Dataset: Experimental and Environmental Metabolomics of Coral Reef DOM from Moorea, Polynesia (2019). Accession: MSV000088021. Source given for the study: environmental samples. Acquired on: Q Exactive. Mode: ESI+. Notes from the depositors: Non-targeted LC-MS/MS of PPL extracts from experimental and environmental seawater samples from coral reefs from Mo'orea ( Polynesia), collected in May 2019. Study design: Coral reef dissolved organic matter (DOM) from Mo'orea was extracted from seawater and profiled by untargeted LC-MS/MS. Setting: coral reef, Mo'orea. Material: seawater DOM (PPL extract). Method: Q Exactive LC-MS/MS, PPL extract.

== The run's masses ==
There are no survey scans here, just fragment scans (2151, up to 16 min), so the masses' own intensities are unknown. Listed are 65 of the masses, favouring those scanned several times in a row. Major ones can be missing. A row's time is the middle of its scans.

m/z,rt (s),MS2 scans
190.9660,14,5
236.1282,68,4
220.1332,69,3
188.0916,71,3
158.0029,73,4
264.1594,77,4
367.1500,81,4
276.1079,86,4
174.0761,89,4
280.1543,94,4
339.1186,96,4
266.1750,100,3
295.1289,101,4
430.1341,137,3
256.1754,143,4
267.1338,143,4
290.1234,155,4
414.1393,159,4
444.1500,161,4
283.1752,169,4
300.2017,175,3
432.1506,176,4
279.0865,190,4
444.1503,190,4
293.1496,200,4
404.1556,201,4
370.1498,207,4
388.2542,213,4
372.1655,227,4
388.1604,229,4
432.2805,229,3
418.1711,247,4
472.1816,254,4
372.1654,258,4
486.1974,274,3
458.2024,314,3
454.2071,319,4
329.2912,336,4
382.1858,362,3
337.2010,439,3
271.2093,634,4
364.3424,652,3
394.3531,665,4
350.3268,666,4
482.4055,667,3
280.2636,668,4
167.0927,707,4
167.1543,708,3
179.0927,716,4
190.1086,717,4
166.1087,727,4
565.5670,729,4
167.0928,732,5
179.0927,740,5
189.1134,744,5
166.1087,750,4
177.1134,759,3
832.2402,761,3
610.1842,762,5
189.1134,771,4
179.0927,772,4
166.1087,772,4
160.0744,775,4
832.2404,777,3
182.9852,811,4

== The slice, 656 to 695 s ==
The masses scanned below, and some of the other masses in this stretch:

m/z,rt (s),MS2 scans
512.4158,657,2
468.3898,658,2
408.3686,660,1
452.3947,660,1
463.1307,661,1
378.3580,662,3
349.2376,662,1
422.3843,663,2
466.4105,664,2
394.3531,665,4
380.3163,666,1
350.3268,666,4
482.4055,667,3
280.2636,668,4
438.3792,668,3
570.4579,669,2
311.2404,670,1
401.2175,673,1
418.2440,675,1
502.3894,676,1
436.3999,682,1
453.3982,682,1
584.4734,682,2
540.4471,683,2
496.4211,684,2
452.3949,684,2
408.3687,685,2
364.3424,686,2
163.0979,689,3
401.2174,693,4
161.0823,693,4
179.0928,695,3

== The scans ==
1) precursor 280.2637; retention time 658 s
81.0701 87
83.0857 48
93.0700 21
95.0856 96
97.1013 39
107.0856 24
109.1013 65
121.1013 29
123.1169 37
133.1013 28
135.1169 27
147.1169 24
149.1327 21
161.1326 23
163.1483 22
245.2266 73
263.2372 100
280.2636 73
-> The ion is C18H34NO+. Class: Fatty Acyls.
Peaks:
- m/z 280.2636 C18H34NO+ precursor
- m/z 263.2372 C18H31O+ (NH3 lost)
- m/z 245.2266 C18H29+ (H2O + NH3 lost)
- m/z 163.1483 C12H19+
- m/z 149.1327 C11H17+
- m/z 147.1169 C11H15+
- m/z 135.1169 C10H15+
- m/z 133.1013 C10H13+
- m/z 123.1169 C9H15+
- m/z 121.1013 C9H13+
- m/z 109.1013 C8H13+
- m/z 107.0856 C8H11+
- m/z 97.1013 C7H13+
- m/z 95.0856 C7H11+
- m/z 93.0700 C7H9+
- m/z 83.0857 C6H11+
- m/z 81.0701 C6H9+

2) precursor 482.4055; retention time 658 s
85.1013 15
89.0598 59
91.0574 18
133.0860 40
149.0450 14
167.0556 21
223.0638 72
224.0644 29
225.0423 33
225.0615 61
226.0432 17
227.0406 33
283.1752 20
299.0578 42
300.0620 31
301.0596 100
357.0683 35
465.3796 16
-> C25H56NO7+; most likely C25H52O7 as [M+NH4]+. No structure assigned.

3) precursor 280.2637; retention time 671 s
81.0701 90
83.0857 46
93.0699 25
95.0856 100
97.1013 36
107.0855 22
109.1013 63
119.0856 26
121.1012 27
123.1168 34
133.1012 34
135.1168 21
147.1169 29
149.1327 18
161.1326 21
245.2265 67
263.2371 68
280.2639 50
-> The ion is C18H34NO+. Class: Fatty Acyls.
Peaks:
- m/z 280.2639 C18H34NO+ precursor
- m/z 263.2371 C18H31O+ (NH3 lost)
- m/z 245.2265 C18H29+ (H2O + NH3 lost)
- m/z 149.1327 C11H17+
- m/z 147.1169 C11H15+
- m/z 135.1168 C10H15+
- m/z 133.1012 C10H13+
- m/z 123.1168 C9H15+
- m/z 121.1012 C9H13+
- m/z 119.0856 C9H11+
- m/z 109.1013 C8H13+
- m/z 107.0855 C8H11+
- m/z 97.1013 C7H13+
- m/z 95.0856 C7H11+
- m/z 93.0699 C7H9+
- m/z 83.0857 C6H11+
- m/z 81.0701 C6H9+

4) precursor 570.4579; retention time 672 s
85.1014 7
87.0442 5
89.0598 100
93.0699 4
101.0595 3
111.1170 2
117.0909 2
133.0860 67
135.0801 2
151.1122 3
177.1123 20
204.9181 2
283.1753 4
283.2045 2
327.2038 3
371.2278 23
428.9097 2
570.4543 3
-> C29H64NO9+; most likely C29H60O9 as [M+NH4]+. No structure assigned. Class: Organooxygen compounds.
Peaks:
- m/z 570.4543 C29H64NO9+ precursor
- m/z 371.2278 C16H35O9+
- m/z 177.1123 C8H17O4+
- m/z 133.0860 C6H13O3+
- m/z 93.0699 C7H9+
- m/z 89.0598 C4H9O2+
- m/z 87.0442 C4H7O2+
- m/z 85.1014 C6H13+
Candidates for C29H60O9 [M+NH4]+, with the chance of each:
- CCCCCCCCCCCC(C)OCCOCCOCCOCCOCCOCCOCCOCCO, p=26%
- CCCCCCCCCCCCCOCCOCCOCCOCCOCCOCCOCCOCCO, p=14%
- CCCCCCCCCCC(CC)OCCOCCOCCOCCOCCOCCOCCOCCO (in silico), p=4%
- CCCCCCC(CCCCCC)OCCOCCOCCOCCOCCOCCOCCOCCO (in silico), p=3%
- other, p=53%

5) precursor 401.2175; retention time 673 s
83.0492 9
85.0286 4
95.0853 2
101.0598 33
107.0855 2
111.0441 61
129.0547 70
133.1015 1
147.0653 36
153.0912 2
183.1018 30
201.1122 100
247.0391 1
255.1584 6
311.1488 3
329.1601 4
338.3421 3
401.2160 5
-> The ion is C20H33O8+. Class: Carboxylic acids and derivatives.
Peaks:
- m/z 401.2160 C20H33O8+ precursor
- m/z 329.1601 C16H25O7+ (C4H8O lost)
- m/z 255.1584 C14H23O4+
- m/z 201.1122 C10H17O4+
- m/z 183.1018 C10H15O3+
- m/z 147.0653 C6H11O4+
- m/z 129.0547 C6H9O3+
- m/z 111.0441 C6H7O2+
- m/z 101.0598 C5H9O2+
- m/z 83.0492 C5H7O+

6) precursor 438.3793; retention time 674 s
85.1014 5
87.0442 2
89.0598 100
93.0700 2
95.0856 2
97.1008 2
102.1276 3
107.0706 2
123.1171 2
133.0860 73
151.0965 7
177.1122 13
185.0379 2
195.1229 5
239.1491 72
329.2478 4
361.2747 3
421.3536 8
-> C23H52NO6+; most likely C23H48O6 as [M+NH4]+. No structure assigned. Class: Organooxygen compounds.
Peaks:
- m/z 421.3536 C23H49O6+ (NH3 lost)
- m/z 239.1491 C10H23O6+
- m/z 195.1229 C8H19O5+
- m/z 151.0965 C6H15O4+
- m/z 85.1014 C6H13+

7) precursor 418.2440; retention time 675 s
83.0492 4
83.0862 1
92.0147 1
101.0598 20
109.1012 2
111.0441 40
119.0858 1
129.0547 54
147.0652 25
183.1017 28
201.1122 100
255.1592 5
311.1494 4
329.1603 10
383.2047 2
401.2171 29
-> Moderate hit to (AA-BD)2 cylic, O=C1CCCCC(=O)OCCCCOC(=O)CCCCC(=O)OCCCCO1; C20H32O8 as [M+NH4]+. The formula is firmer than the structure.
Peaks:
- m/z 401.2171 C20H33O8+ (NH3 lost)
- m/z 255.1592 C14H23O4+
- m/z 201.1122 C10H17O4+
- m/z 183.1017 C10H15O3+
- m/z 147.0652 C6H11O4+
- m/z 129.0547 C6H9O3+
- m/z 111.0441 C6H7O2+
- m/z 101.0598 C5H9O2+
- m/z 83.0492 C5H7O+

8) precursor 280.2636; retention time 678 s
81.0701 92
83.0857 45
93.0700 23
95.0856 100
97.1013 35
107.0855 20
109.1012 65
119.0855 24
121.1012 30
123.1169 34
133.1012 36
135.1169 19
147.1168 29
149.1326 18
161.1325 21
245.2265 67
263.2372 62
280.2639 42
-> The ion is C18H34NO+. Class: Fatty Acyls.
Peaks:
- m/z 280.2639 C18H34NO+ precursor
- m/z 263.2372 C18H31O+ (NH3 lost)
- m/z 245.2265 C18H29+ (H2O + NH3 lost)
- m/z 149.1326 C11H17+
- m/z 147.1168 C11H15+
- m/z 135.1169 C10H15+
- m/z 133.1012 C10H13+
- m/z 123.1169 C9H15+
- m/z 121.1012 C9H13+
- m/z 119.0855 C9H11+
- m/z 109.1012 C8H13+
- m/z 107.0855 C8H11+
- m/z 97.1013 C7H13+
- m/z 95.0856 C7H11+
- m/z 93.0700 C7H9+
- m/z 83.0857 C6H11+
- m/z 81.0701 C6H9+

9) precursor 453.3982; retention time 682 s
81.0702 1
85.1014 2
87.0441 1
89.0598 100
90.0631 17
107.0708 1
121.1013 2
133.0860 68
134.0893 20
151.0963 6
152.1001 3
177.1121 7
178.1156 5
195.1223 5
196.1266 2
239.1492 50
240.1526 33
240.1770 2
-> Tentatively CCCCCCCCCCCCCCOCCOCCOCCOCCOCCO or a related isomer (C24H50O6, [M+NH4]+). Class: Organooxygen compounds. What was isolated is the M+1 isotope of that ion.

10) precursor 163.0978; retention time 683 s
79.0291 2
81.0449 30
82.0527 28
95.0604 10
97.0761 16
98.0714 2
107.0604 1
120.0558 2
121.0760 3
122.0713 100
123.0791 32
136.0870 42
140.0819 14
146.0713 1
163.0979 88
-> The ion is C8H11N4+.
Peaks:
- m/z 163.0979 C8H11N4+ precursor
- m/z 136.0870 C7H10N3+ (HCN lost)
- m/z 123.0791 C6H9N3+•
- m/z 122.0713 C6H8N3+ (C2H3N lost)
- m/z 97.0761 C5H9N2+ (C3H2N2 lost)
- m/z 95.0604 C5H7N2+ (C3H4N2 lost)
- m/z 81.0449 C4H5N2+ (C4H6N2 lost)

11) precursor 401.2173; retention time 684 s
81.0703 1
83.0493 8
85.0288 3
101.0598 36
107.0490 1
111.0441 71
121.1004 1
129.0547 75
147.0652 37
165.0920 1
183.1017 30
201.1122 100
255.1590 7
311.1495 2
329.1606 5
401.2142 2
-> The ion is C20H33O8+. Class: Carboxylic acids and derivatives.
Peaks:
- m/z 401.2142 C20H33O8+ precursor
- m/z 329.1606 C16H25O7+ (C4H8O lost)
- m/z 255.1590 C14H23O4+
- m/z 201.1122 C10H17O4+
- m/z 183.1017 C10H15O3+
- m/z 147.0652 C6H11O4+
- m/z 129.0547 C6H9O3+
- m/z 111.0441 C6H7O2+
- m/z 101.0598 C5H9O2+
- m/z 83.0493 C5H7O+

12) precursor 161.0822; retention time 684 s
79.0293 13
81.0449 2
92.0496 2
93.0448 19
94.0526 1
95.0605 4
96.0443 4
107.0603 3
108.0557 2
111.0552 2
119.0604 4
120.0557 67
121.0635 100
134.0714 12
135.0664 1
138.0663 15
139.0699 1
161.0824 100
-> The ion is C8H9N4+.
Peaks:
- m/z 161.0824 C8H9N4+ precursor
- m/z 134.0714 C7H8N3+ (HCN lost)
- m/z 121.0635 C6H7N3+•
- m/z 120.0557 C6H6N3+ (C2H3N lost)
- m/z 93.0448 C5H5N2+ (C3H4N2 lost)
- m/z 79.0293 C4H3N2+ (C4H6N2 lost)

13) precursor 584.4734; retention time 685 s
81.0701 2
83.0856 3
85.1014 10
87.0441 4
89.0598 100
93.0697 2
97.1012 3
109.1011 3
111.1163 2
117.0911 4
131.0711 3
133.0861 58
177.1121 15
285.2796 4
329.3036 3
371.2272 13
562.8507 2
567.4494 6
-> C30H66NO9+; most likely C30H62O9 as [M+NH4]+. No structure assigned. Class: Organooxygen compounds.
Peaks:
- m/z 371.2272 C16H35O9+
- m/z 177.1121 C8H17O4+
- m/z 133.0861 C6H13O3+
- m/z 89.0598 C4H9O2+
- m/z 87.0441 C4H7O2+
- m/z 85.1014 C6H13+
Candidates for C30H62O9 [M+NH4]+, with the chance of each:
- CCCCCCCCCCCCCCOCCOCCOCCOCCOCCOCCOCCOCCO, p=62%
- other, p=38%

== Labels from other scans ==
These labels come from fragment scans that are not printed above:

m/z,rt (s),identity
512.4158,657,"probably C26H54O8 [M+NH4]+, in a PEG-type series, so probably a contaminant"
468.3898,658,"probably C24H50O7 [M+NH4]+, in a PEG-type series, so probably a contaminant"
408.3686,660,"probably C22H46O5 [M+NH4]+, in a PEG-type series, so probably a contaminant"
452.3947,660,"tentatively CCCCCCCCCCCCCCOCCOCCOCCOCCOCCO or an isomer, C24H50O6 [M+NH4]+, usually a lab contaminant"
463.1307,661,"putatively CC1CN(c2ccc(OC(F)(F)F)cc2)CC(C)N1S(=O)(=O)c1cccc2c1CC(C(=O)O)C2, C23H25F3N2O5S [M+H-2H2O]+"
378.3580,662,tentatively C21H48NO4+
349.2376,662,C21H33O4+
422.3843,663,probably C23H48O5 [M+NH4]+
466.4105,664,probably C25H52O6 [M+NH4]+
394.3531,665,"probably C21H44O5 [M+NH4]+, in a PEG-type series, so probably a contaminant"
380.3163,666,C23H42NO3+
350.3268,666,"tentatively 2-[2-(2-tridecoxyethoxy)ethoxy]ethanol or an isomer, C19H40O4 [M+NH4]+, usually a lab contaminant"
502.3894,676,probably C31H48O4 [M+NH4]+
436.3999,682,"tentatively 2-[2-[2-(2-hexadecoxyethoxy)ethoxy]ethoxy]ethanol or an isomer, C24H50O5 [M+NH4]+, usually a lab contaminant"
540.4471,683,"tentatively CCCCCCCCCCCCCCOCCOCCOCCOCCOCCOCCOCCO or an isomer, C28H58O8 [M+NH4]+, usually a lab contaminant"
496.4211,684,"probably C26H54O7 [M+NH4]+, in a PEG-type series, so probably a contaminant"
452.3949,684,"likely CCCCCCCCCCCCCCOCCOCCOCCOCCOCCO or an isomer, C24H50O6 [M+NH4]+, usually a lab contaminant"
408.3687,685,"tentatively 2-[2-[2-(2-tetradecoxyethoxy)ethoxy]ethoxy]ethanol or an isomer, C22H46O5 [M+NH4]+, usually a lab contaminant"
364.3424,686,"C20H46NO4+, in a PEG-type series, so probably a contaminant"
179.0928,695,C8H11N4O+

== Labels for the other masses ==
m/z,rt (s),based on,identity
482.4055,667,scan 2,"probably C25H52O7 [M+NH4]+, in a PEG-type series, so probably a contaminant"
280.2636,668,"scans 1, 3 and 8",C18H34NO+
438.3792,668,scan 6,"probably C23H48O6 [M+NH4]+, in a PEG-type series, so probably a contaminant"
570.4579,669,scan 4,"probably C29H60O9 [M+NH4]+, in a PEG-type series, so probably a contaminant"
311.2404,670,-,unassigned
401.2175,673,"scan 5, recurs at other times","C20H33O8+ (perhaps background, or a peak's tail)"
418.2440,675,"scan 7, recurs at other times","tentatively (AA-BD)2 cylic or an isomer, C20H32O8 [M+NH4]+, usually a lab contaminant (perhaps background, or a peak's tail)"
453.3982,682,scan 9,perhaps an isotope peak of C24H54NO6+
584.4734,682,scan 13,"probably C30H62O9 [M+NH4]+, in a PEG-type series, so probably a contaminant"
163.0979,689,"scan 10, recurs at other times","C8H11N4+ (perhaps background, or a peak's tail)"
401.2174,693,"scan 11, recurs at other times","C20H33O8+ (perhaps background, or a peak's tail)"
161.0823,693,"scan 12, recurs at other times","C8H9N4+ (perhaps background, or a peak's tail)"